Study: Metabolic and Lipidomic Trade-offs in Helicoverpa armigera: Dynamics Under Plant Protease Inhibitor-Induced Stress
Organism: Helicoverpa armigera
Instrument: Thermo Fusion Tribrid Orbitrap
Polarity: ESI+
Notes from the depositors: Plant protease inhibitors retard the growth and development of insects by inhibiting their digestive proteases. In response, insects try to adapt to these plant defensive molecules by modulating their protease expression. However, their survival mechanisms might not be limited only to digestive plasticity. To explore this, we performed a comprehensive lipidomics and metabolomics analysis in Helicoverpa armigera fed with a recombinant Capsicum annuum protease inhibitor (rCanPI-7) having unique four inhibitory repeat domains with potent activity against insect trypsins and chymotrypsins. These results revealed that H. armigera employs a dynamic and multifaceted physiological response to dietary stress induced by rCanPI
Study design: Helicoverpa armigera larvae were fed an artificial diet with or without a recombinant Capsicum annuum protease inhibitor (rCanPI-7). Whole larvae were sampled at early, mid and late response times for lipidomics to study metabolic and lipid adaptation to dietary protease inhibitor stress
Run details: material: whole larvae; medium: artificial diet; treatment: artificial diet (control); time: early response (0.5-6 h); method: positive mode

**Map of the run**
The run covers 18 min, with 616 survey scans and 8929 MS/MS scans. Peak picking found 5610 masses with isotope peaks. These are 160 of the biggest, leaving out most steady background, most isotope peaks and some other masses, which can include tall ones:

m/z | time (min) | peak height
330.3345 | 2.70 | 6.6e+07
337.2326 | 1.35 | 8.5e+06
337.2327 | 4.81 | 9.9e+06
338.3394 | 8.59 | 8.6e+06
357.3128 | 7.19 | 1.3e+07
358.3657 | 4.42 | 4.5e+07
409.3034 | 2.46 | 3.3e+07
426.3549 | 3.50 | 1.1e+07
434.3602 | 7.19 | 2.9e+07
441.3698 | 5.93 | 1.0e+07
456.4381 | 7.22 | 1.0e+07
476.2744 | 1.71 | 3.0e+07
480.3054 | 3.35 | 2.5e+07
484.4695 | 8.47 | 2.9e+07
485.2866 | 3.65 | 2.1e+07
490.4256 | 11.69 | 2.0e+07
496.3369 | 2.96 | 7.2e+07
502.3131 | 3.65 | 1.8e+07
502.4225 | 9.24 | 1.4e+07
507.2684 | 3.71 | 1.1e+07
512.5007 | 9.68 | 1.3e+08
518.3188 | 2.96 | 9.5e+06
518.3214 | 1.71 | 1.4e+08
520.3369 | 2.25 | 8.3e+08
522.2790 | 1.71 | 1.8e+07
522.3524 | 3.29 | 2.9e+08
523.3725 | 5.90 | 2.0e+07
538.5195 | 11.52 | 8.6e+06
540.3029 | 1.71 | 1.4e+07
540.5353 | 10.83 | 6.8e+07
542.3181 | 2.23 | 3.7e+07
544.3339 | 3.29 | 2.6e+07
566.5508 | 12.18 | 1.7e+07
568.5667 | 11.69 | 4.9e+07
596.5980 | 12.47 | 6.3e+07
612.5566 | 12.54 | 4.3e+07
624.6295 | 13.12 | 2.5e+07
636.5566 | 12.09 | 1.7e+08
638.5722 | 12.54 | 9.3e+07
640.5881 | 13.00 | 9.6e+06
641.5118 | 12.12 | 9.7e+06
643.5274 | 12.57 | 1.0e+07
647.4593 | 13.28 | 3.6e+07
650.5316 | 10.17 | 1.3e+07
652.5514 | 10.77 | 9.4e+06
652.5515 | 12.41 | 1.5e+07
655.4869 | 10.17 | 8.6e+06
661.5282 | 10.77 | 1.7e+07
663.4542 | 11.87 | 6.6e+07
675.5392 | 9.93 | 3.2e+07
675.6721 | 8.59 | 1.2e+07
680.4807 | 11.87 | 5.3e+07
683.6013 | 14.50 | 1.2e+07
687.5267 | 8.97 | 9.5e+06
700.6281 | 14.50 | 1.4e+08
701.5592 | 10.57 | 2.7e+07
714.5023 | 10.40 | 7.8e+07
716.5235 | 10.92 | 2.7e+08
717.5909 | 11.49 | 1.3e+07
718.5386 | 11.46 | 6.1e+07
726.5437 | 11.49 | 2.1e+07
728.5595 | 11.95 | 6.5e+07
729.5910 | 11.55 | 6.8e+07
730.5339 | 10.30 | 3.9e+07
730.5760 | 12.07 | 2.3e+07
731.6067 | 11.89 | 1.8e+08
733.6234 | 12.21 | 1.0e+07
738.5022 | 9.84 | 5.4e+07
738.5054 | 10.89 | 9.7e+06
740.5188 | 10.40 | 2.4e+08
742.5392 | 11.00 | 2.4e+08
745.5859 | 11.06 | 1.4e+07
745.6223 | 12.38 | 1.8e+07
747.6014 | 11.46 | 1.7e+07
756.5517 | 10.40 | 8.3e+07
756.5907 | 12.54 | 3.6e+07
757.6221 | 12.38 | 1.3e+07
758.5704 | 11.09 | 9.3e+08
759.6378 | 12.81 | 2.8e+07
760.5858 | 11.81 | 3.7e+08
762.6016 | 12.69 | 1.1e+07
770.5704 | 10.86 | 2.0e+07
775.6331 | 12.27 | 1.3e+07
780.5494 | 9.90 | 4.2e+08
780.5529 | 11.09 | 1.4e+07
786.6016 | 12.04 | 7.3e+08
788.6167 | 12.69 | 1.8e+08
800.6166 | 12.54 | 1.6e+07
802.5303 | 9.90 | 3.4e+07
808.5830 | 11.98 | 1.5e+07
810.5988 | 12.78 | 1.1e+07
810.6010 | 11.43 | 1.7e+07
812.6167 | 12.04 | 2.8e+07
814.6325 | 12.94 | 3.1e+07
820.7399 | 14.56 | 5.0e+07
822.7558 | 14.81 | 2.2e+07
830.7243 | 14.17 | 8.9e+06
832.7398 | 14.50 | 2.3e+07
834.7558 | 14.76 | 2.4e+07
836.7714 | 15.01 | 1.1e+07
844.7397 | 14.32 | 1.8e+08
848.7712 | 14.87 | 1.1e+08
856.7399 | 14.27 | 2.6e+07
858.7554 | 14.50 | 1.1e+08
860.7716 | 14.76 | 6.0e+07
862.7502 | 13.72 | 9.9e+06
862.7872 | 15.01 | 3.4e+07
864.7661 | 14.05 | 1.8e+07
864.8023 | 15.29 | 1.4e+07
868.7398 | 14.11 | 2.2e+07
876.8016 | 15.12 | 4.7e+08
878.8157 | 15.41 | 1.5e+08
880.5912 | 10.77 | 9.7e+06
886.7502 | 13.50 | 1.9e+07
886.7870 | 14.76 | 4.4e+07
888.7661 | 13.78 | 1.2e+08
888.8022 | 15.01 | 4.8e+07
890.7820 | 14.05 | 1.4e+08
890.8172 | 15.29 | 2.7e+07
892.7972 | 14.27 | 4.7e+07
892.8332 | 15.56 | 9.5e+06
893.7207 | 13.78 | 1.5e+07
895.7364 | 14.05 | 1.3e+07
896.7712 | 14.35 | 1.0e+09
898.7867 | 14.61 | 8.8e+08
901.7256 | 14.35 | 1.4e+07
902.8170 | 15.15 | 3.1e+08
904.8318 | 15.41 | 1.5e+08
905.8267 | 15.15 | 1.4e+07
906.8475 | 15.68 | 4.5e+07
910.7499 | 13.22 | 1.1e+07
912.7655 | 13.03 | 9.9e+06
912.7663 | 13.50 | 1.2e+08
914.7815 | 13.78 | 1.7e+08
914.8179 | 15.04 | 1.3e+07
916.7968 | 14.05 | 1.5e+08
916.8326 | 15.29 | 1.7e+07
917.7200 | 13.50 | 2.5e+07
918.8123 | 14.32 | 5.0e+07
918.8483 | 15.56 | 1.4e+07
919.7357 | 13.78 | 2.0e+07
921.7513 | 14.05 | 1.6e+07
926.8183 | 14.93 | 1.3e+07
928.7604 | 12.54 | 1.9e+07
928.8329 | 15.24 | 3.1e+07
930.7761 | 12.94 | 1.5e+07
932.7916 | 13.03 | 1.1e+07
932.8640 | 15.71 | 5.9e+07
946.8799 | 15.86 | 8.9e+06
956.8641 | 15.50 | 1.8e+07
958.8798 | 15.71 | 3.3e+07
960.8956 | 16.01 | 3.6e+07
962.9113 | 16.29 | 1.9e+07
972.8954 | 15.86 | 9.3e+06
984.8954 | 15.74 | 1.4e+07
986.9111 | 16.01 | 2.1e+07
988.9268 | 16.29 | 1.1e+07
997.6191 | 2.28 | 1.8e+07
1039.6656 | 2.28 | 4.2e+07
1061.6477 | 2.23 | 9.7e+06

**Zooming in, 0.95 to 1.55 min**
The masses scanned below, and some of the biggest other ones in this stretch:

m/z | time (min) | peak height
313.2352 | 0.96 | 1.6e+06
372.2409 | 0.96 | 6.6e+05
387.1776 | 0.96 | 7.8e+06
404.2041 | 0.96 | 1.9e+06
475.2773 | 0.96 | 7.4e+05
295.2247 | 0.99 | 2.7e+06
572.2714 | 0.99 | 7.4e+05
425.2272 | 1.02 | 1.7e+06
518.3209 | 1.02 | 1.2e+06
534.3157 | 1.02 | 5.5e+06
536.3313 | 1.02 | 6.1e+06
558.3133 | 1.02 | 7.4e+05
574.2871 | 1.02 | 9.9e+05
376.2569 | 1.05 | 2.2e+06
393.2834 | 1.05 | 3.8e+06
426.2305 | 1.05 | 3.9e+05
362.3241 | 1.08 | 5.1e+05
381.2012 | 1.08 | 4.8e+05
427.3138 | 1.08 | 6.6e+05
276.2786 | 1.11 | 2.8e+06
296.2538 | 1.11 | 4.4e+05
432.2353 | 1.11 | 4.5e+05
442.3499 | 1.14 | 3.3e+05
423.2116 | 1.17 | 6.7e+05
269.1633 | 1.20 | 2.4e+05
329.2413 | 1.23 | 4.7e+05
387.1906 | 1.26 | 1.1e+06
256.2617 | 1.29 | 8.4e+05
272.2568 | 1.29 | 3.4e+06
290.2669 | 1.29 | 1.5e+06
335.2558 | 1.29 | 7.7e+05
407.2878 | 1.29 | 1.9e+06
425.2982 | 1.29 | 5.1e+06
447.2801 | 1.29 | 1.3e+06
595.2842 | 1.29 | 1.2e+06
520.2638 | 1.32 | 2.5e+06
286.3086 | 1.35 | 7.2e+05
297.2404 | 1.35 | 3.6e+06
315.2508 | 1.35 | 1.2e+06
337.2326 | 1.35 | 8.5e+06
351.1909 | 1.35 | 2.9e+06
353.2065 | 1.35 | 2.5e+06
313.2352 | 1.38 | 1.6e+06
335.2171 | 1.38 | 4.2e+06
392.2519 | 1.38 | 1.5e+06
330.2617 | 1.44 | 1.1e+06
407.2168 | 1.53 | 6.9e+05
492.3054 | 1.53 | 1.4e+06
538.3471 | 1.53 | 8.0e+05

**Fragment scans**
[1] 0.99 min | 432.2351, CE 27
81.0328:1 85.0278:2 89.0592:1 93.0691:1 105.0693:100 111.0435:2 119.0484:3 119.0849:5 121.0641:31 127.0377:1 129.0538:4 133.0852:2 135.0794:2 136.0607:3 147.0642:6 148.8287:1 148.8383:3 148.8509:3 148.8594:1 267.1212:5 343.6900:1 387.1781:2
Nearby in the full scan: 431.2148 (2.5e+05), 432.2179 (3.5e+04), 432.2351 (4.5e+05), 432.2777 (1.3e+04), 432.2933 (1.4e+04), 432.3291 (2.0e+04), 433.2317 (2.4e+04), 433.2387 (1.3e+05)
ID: Ion C24H34NO6+, likely [M+NH4]+ of C24H30O6; structure open.
Peak assignments:
  105.0693: C8H9+
  119.0849: C9H11+
  121.0641: C8H9O+
  129.0538: C6H9O3+
  147.0642: C6H11O4+
  267.1212: C14H19O5+ (C10H15NO lost)

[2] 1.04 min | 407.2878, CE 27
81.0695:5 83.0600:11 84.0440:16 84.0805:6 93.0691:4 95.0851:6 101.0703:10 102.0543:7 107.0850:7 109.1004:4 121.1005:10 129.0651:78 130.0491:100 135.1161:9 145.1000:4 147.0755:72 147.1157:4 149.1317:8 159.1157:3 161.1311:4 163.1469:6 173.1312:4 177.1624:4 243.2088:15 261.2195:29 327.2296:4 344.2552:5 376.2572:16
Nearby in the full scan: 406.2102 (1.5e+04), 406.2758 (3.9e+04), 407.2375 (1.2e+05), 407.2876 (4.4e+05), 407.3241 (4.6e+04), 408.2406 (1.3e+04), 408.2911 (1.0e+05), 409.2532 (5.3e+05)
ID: C23H38N2O4, [M+H]+: FA 18:3 amide of glutamine or an isomer (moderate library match). Double-bond position and branching are not determined.
Peak assignments:
  81.0695: C6H9+
  83.0600: C4H7N2+
  84.0440: C4H6NO+
  93.0691: C7H9+
  95.0851: C7H11+
  101.0703: C4H9N2O+
  102.0543: C4H8NO2+
  107.0850: C8H11+
  109.1004: C8H13+
  121.1005: C9H13+
  129.0651: C5H9N2O2+
  130.0491: C5H8NO3+
  135.1161: C10H15+
  145.1000: C11H13+
  147.0755: C5H11N2O3+
  147.1157: C11H15+
  149.1317: C11H17+
  159.1157: C12H15+
  163.1469: C12H19+
  173.1312: C13H17+
  177.1624: C13H21+
  243.2088: C18H27+ (C5H12N2O4 lost)
  261.2195: C18H29O+ (C5H10N2O3 lost)

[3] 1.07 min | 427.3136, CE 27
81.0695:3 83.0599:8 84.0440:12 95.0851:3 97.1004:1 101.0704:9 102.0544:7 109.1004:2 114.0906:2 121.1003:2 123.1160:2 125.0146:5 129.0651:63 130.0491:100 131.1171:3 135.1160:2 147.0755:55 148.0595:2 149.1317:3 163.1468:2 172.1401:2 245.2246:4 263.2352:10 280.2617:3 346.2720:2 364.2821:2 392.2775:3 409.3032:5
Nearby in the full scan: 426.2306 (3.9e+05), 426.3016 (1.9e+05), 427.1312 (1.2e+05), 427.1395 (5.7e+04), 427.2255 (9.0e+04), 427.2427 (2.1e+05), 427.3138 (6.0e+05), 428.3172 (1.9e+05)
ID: Ion C23H43N2O5+, likely [M+H]+ of C23H42N2O5; structure open.
Peak assignments:
  83.0599: C4H7N2+
  84.0440: C4H6NO+
  101.0704: C4H9N2O+
  102.0544: C4H8NO2+
  129.0651: C5H9N2O2+
  130.0491: C5H8NO3+
  147.0755: C5H11N2O3+
  263.2352: C18H31O+ (C5H12N2O4 lost)
  409.3032: C23H41N2O4+ (H2O lost)

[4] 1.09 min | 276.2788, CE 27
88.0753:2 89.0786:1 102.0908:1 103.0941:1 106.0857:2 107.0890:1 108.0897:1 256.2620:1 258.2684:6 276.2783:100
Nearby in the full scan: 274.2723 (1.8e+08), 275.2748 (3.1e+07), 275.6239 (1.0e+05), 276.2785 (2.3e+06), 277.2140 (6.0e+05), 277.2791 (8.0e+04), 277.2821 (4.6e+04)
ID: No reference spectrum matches. Formula: undetermined. Mass differences fit H2O to 258.2684.

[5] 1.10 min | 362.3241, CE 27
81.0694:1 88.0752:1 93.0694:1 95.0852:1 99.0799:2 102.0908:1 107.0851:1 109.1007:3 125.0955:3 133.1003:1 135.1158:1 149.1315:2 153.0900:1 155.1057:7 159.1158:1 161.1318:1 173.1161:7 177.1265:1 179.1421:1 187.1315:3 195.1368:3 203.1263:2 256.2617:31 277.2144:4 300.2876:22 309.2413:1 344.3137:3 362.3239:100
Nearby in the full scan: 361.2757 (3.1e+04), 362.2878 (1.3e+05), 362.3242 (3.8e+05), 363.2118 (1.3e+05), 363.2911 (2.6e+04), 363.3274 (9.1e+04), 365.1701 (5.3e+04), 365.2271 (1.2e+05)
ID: Tentative composition C20H44NO4+.
Peak assignments:
  81.0694: C6H9+
  99.0799: C6H11O+
  109.1007: C8H13+
  125.0955: C8H13O+
  149.1315: C11H17+
  155.1057: C9H15O2+
  173.1161: C9H17O3+
  187.1315: C10H19O3+
  195.1368: C12H19O2+
  256.2617: C16H34NO+ (C4H10O3 lost)
  300.2876: C18H38NO2+ (C2H6O2 lost)
  344.3137: C20H42NO3+ (H2O lost)
  362.3239: C20H44NO4+ precursor

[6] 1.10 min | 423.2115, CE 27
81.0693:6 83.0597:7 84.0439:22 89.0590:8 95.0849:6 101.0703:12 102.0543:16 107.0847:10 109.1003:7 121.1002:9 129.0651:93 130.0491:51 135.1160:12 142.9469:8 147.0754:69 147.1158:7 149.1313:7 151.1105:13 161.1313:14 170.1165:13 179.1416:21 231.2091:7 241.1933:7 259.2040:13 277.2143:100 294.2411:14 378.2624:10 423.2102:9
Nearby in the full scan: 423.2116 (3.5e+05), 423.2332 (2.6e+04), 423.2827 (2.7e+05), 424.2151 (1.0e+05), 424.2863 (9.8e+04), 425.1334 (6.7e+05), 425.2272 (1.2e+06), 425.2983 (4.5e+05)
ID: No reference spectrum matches. Tentative formulas, best first: C21H31N2O7+, score 0.17. Low-mass fragments fit 135.1160 C10H15+, 130.0491 C5H8NO3+, 102.0543 C4H8NO2+, 101.0703 C4H9N2O+, 95.0849 C7H11+, 89.0590 C4H9O2+, 84.0439 C4H6NO+, 81.0693 C6H9+. Often a marker: 84.0439 (glutamate or glutamine fragment); isomers are possible.

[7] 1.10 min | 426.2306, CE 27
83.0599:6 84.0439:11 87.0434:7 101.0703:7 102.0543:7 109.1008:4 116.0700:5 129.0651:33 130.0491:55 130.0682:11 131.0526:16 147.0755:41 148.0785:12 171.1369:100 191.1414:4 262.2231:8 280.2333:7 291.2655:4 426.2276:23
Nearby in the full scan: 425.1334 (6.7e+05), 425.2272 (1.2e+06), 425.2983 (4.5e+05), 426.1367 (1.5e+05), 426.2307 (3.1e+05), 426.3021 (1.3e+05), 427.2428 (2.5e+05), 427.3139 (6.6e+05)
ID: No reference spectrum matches. Formula: undetermined. Low-mass fragments fit 130.0491 C5H8NO3+, 102.0543 C4H8NO2+, 101.0703 C4H9N2O+, 87.0434 C4H7O2+, 84.0439 C4H6NO+, 83.0599 C4H7N2+.

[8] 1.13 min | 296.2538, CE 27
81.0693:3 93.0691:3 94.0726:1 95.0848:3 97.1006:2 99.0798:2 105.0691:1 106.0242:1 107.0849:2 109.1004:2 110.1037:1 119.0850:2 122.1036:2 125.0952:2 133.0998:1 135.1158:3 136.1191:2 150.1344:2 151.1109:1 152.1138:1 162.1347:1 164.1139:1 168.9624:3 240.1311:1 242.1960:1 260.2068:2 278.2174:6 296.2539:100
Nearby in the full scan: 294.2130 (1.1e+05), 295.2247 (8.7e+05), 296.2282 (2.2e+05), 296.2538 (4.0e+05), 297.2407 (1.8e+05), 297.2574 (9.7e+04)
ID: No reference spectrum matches. Formula: undetermined. Low-mass fragments fit 95.0848 C7H11+, 81.0693 C6H9+.

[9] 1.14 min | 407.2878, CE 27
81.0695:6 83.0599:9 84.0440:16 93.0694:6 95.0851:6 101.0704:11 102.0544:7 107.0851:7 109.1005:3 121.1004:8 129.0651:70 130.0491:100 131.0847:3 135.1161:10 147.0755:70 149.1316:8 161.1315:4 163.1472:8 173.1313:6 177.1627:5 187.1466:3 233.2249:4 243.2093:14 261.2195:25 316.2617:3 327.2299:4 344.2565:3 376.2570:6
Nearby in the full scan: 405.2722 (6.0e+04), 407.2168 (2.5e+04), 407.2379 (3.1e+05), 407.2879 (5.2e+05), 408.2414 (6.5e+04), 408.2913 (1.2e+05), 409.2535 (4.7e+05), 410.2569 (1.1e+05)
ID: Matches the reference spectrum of FA 18:3 amide of glutamine: C23H38N2O4, ion [M+H]+. The chain is known only by its carbons and double bonds.
Peak assignments:
  81.0695: C6H9+
  83.0599: C4H7N2+
  84.0440: C4H6NO+
  93.0694: C7H9+
  95.0851: C7H11+
  101.0704: C4H9N2O+
  102.0544: C4H8NO2+
  107.0851: C8H11+
  109.1005: C8H13+
  121.1004: C9H13+
  129.0651: C5H9N2O2+
  130.0491: C5H8NO3+
  131.0847: C10H11+
  135.1161: C10H15+
  147.0755: C5H11N2O3+
  149.1316: C11H17+
  163.1472: C12H19+
  173.1313: C13H17+
  177.1627: C13H21+
  187.1466: C14H19+
  233.2249: C17H29+ (C6H10N2O4 lost)
  243.2093: C18H27+ (C5H12N2O4 lost)
  261.2195: C18H29O+ (C5H10N2O3 lost)

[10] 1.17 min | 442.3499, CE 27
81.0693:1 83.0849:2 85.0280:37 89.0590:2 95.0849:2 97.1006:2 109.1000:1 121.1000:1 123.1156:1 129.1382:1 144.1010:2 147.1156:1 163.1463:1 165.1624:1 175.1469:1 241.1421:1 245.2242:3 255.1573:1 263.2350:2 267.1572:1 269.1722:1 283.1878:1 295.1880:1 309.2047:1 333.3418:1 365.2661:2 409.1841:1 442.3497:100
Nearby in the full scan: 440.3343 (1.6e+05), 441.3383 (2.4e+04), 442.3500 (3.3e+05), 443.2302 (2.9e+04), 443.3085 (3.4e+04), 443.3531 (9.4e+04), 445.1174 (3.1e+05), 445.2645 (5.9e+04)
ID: The ion is C25H48NO5+.
Peak assignments:
  83.0849: C6H11+
  85.0280: C4H5O2+
  95.0849: C7H11+
  97.1006: C7H13+
  144.1010: C7H14NO2+
  263.2350: C18H31O+ (C7H17NO4 lost)
  365.2661: C22H37O4+
  442.3497: C25H48NO5+ precursor

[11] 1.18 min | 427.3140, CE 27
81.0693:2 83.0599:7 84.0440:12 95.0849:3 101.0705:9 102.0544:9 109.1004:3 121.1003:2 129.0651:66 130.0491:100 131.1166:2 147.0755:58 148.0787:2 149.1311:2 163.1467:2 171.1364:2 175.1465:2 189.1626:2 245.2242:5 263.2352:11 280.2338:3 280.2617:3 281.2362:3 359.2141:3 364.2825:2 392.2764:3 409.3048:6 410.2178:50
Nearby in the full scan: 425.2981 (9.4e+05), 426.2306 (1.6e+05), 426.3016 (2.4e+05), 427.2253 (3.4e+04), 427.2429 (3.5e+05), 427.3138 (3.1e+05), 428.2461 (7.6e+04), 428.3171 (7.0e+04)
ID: Ion C23H43N2O5+, likely [M+H]+ of C23H42N2O5; structure open. Likely class: Carboxylic acids and derivatives.
Peak assignments:
  83.0599: C4H7N2+
  84.0440: C4H6NO+
  101.0705: C4H9N2O+
  102.0544: C4H8NO2+
  129.0651: C5H9N2O2+
  130.0491: C5H8NO3+
  147.0755: C5H11N2O3+
  245.2242: C18H29+ (C5H14N2O5 lost)
  263.2352: C18H31O+ (C5H12N2O4 lost)
  409.3048: C23H41N2O4+ (H2O lost)

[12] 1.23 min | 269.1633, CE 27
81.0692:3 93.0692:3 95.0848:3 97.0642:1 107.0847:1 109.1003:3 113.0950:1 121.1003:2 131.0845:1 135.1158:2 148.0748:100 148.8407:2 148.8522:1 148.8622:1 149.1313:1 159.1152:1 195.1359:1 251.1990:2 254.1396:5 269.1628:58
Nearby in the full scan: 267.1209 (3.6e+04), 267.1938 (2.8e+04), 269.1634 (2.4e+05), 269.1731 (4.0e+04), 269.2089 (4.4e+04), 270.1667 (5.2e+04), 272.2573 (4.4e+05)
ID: The ion is C17H21N2O+.
Peak assignments:
  148.0748: C9H10NO+ (C8H11N lost)
  269.1628: C17H21N2O+ precursor

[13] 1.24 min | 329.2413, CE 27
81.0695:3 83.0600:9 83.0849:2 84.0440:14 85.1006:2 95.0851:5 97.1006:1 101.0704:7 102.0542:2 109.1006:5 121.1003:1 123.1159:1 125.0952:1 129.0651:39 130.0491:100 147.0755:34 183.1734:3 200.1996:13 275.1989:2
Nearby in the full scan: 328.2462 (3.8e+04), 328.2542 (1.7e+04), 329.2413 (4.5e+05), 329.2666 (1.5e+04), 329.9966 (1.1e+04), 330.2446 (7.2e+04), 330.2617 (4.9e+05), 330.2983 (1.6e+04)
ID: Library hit: CCCCCCCCCCCC(=O)NC(CCC(N)=O)C(=O)O; C17H32N2O4; [M+H]+. Chain, branch and double-bond positions are not determined.
Peak assignments:
  81.0695: C6H9+
  83.0600: C4H7N2+
  83.0849: C6H11+
  84.0440: C4H6NO+
  85.1006: C6H13+
  95.0851: C7H11+
  97.1006: C7H13+
  101.0704: C4H9N2O+
  102.0542: C4H8NO2+
  109.1006: C8H13+
  123.1159: C9H15+
  129.0651: C5H9N2O2+
  130.0491: C5H8NO3+ (C12H25NO lost)
  147.0755: C5H11N2O3+ (C12H22O lost)
  183.1734: C12H23O+ (C5H10N2O3 lost)
  200.1996: C12H26NO+ (C5H7NO3 lost)

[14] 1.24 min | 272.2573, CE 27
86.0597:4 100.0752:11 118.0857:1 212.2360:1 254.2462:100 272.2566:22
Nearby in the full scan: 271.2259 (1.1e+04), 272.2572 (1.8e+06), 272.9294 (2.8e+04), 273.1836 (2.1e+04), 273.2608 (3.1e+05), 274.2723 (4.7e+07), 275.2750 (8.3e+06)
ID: The ion is C16H34NO2+.
Peak assignments:
  100.0752: C5H10NO+ (C11H24O lost)
  254.2462: C16H32NO+ (H2O lost)
  272.2566: C16H34NO2+ precursor

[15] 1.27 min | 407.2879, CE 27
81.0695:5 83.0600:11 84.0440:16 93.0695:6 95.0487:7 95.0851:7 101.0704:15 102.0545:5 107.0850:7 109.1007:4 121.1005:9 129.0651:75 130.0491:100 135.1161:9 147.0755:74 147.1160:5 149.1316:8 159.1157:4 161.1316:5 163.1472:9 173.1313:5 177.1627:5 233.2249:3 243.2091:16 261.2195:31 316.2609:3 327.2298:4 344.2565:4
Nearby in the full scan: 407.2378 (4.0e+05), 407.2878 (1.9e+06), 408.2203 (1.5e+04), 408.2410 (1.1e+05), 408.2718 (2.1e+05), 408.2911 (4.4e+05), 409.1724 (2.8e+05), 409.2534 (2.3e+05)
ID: C23H38N2O4, [M+H]+: FA 18:3 amide of glutamine or an isomer (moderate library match). The chain is known only by its carbons and double bonds.
Peak assignments:
  81.0695: C6H9+
  83.0600: C4H7N2+
  84.0440: C4H6NO+
  93.0695: C7H9+
  95.0851: C7H11+
  101.0704: C4H9N2O+
  102.0545: C4H8NO2+
  107.0850: C8H11+
  109.1007: C8H13+
  121.1005: C9H13+
  129.0651: C5H9N2O2+
  130.0491: C5H8NO3+
  135.1161: C10H15+
  147.0755: C5H11N2O3+
  147.1160: C11H15+
  149.1316: C11H17+
  159.1157: C12H15+
  163.1472: C12H19+
  173.1313: C13H17+
  177.1627: C13H21+
  233.2249: C17H29+ (C6H10N2O4 lost)
  243.2091: C18H27+ (C5H12N2O4 lost)
  261.2195: C18H29O+ (C5H10N2O3 lost)

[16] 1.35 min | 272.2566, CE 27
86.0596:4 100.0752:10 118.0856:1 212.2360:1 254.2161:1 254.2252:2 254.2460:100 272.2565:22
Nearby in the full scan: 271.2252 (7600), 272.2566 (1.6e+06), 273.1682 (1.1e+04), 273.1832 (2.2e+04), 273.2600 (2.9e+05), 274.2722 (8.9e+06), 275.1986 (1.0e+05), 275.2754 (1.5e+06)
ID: Ion C16H34NO2+, likely [M+H]+ of C16H33NO2; structure open.
Peak assignments:
  100.0752: C5H10NO+ (C11H24O lost)
  254.2460: C16H32NO+ (H2O lost)
  272.2565: C16H34NO2+ precursor

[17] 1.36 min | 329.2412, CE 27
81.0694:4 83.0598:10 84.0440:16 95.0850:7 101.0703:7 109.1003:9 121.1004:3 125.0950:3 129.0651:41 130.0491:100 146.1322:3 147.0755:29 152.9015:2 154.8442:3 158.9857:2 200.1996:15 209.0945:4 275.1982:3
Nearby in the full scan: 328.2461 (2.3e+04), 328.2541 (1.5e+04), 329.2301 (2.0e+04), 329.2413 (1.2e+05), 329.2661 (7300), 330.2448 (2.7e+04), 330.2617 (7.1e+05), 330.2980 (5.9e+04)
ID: C17H32N2O4, [M+H]+, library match (level 2). SMILES CCCCCCCCCCCC(=O)NC(CCC(N)=O)C(=O)O Chain, branch and double-bond positions are not determined.
Peak assignments:
  81.0694: C6H9+
  83.0598: C4H7N2+
  84.0440: C4H6NO+
  95.0850: C7H11+
  101.0703: C4H9N2O+
  109.1003: C8H13+
  129.0651: C5H9N2O2+
  130.0491: C5H8NO3+ (C12H25NO lost)
  147.0755: C5H11N2O3+ (C12H22O lost)
  200.1996: C12H26NO+ (C5H7NO3 lost)

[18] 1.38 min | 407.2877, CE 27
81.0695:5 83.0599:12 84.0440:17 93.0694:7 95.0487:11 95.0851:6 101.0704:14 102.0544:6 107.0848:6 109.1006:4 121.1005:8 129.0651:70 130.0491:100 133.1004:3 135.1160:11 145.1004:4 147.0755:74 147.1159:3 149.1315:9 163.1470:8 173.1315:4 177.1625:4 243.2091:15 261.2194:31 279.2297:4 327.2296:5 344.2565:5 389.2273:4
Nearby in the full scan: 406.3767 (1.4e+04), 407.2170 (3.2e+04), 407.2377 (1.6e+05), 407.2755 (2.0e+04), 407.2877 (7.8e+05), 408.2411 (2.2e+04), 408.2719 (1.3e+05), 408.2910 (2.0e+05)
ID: C23H38N2O4, seen as [M+H]+: FA 18:3 amide of glutamine.
Peak assignments:
  81.0695: C6H9+
  83.0599: C4H7N2+
  84.0440: C4H6NO+
  93.0694: C7H9+
  95.0851: C7H11+
  101.0704: C4H9N2O+
  102.0544: C4H8NO2+
  107.0848: C8H11+
  109.1006: C8H13+
  121.1005: C9H13+
  129.0651: C5H9N2O2+
  130.0491: C5H8NO3+
  133.1004: C10H13+
  135.1160: C10H15+
  145.1004: C11H13+
  147.0755: C5H11N2O3+
  147.1159: C11H15+
  149.1315: C11H17+
  163.1470: C12H19+
  173.1315: C13H17+
  177.1625: C13H21+
  243.2091: C18H27+ (C5H12N2O4 lost)
  261.2194: C18H29O+ (C5H10N2O3 lost)

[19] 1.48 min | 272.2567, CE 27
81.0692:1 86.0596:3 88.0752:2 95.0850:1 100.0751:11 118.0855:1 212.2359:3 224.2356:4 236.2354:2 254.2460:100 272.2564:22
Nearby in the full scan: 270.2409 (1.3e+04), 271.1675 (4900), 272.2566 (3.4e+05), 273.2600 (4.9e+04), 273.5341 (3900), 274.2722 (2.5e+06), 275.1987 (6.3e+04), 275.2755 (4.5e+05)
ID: Ion C16H34NO2+, likely [M+H]+ of C16H33NO2; structure open.
Candidates for C16H33NO2 [M+H]+, with the chance of each:
  0.11 CCCCCCCCCCCCN1CCOC(O)C1 (in silico)
  0.89 none of these
Peak assignments:
  100.0751: C5H10NO+ (C11H24O lost)
  254.2460: C16H32NO+ (H2O lost)
  272.2564: C16H34NO2+ precursor

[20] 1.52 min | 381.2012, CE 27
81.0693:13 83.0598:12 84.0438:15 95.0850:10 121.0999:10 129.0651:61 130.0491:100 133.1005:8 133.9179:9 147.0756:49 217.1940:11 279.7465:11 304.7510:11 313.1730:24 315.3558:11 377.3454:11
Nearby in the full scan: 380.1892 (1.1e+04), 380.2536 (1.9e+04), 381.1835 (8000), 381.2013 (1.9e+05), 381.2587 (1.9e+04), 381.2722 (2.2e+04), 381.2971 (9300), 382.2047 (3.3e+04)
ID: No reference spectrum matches. Tentative formulas, best first: C19H29N2O6+, score 0.30. Low-mass fragments fit 133.1005 C10H13+, 130.0491 C5H8NO3+, 95.0850 C7H11+, 84.0438 C4H6NO+, 83.0598 C4H7N2+, 81.0693 C6H9+. Often a marker: 84.0438 (glutamate or glutamine fragment); isomers are possible.

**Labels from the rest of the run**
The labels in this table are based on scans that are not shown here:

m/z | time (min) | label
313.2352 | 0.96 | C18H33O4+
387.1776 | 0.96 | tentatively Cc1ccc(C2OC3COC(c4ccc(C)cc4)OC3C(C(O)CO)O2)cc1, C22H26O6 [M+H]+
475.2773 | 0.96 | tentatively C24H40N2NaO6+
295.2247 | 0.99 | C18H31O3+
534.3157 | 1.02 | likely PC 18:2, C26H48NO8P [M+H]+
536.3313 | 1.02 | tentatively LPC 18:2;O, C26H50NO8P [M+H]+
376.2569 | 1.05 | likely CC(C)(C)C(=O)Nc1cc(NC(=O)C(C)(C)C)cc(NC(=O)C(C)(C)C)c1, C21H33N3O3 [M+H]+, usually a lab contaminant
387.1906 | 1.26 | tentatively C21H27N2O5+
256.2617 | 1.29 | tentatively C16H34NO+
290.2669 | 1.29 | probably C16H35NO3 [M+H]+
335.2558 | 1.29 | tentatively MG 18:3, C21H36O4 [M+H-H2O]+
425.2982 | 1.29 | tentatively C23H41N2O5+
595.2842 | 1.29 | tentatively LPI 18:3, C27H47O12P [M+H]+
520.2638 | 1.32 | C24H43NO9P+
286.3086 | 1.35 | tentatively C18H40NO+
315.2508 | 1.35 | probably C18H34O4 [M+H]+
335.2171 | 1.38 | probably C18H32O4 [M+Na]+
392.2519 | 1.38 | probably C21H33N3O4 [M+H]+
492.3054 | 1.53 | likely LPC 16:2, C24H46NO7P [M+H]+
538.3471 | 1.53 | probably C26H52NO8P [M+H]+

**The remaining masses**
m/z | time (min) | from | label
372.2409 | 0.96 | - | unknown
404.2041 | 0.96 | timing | probably [M+NH4]+ of the molecule that gives 387.1776 (C22H26O6)
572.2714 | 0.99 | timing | probably [M+K]+ of the molecule that gives 534.3157 (likely PC 18:2)
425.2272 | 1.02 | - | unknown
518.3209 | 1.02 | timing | probably [M+H-H2O]+ of the molecule that gives 536.3313 (tentatively LPC 18:2;O)
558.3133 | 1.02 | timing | probably [M+Na]+ of the molecule that gives 536.3313 (tentatively LPC 18:2;O)
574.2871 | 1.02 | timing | probably [M+K]+ of the molecule that gives 536.3313 (tentatively LPC 18:2;O)
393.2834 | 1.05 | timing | probably [M+NH4]+ of the molecule that gives 376.2569 (C21H33N3O3), usually a lab contaminant
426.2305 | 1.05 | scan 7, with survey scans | probably an isotope peak of 425.2272
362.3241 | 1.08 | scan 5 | tentatively C20H44NO4+
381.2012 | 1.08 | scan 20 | unknown
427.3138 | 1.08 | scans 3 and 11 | probably C23H42N2O5 [M+H]+
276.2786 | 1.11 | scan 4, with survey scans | probably an isotope peak of 274.2723
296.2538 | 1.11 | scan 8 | unknown
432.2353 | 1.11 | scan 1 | probably C24H30O6 [M+NH4]+
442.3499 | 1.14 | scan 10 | C25H48NO5+
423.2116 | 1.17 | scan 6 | unknown
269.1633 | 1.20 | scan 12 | C17H21N2O+
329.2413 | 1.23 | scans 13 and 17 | putatively CCCCCCCCCCCC(=O)NC(CCC(N)=O)C(=O)O or an isomer, C17H32N2O4 [M+H]+
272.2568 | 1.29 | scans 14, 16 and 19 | probably C16H33NO2 [M+H]+
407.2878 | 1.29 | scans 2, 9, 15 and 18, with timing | putatively FA 18:3 amide of glutamine, C23H38N2O4 [M+H]+, though it may just be [M+H-H2O]+ of the molecule that gives 425.2982 (tentatively C23H40N2O5)
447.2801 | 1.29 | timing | probably [M+Na]+ of the molecule that gives 425.2982 (tentatively C23H40N2O5)
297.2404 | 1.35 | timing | probably [M+H-H2O]+ of the molecule that gives 315.2508 (C18H34O4)
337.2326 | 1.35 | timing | probably [M+Na]+ of the molecule that gives 315.2508 (C18H34O4)
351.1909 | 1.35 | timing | probably [M+K]+ of the molecule that gives 335.2171 (C18H32O4)
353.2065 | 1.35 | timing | probably [M+K]+ of the molecule that gives 315.2508 (C18H34O4)
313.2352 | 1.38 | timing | probably [M+H]+ of the molecule that gives 335.2171 (C18H32O4)
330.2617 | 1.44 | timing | probably [M+NH4]+ of the molecule that gives 335.2171 (C18H32O4)
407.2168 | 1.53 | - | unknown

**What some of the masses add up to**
- At 0.96 min, 2 masses probably come from one molecule, tentatively Cc1ccc(C2OC3COC(c4ccc(C)cc4)OC3C(C(O)CO)O2)cc1 (C22H26O6): 387.1776 [M+H]+ and 404.2041 [M+NH4]+.
- At 1.02 min, 2 masses probably come from one molecule, likely PC 18:2 (C26H48NO8P): 534.3157 [M+H]+ and 572.2714 [M+K]+.
- At 1.02 min, 4 masses probably come from one molecule, tentatively LPC 18:2;O (C26H50NO8P): 536.3313 [M+H]+, 558.3133 [M+Na]+, 574.2871 [M+K]+ and 518.3209 [M+H-H2O]+.
- At 1.05 min, 2 masses probably come from one molecule, likely CC(C)(C)C(=O)Nc1cc(NC(=O)C(C)(C)C)cc(NC(=O)C(C)(C)C)c1 (C21H33N3O3), usually a lab contaminant: 376.2569 [M+H]+ and 393.2834 [M+NH4]+.
- At 1.29 min, 2 masses probably come from one molecule, C23H40N2O5: 425.2982 [M+H]+ and 447.2801 [M+Na]+.
- At 1.35 min, 4 masses probably come from one molecule, C18H34O4: 315.2508 [M+H]+, 337.2326 [M+Na]+, 353.2065 [M+K]+ and 297.2404 [M+H-H2O]+.
- At 1.38 min, 4 masses probably come from one molecule, C18H32O4: 335.2171 [M+Na]+, 313.2352 [M+H]+, 330.2617 [M+NH4]+ and 351.1909 [M+K]+.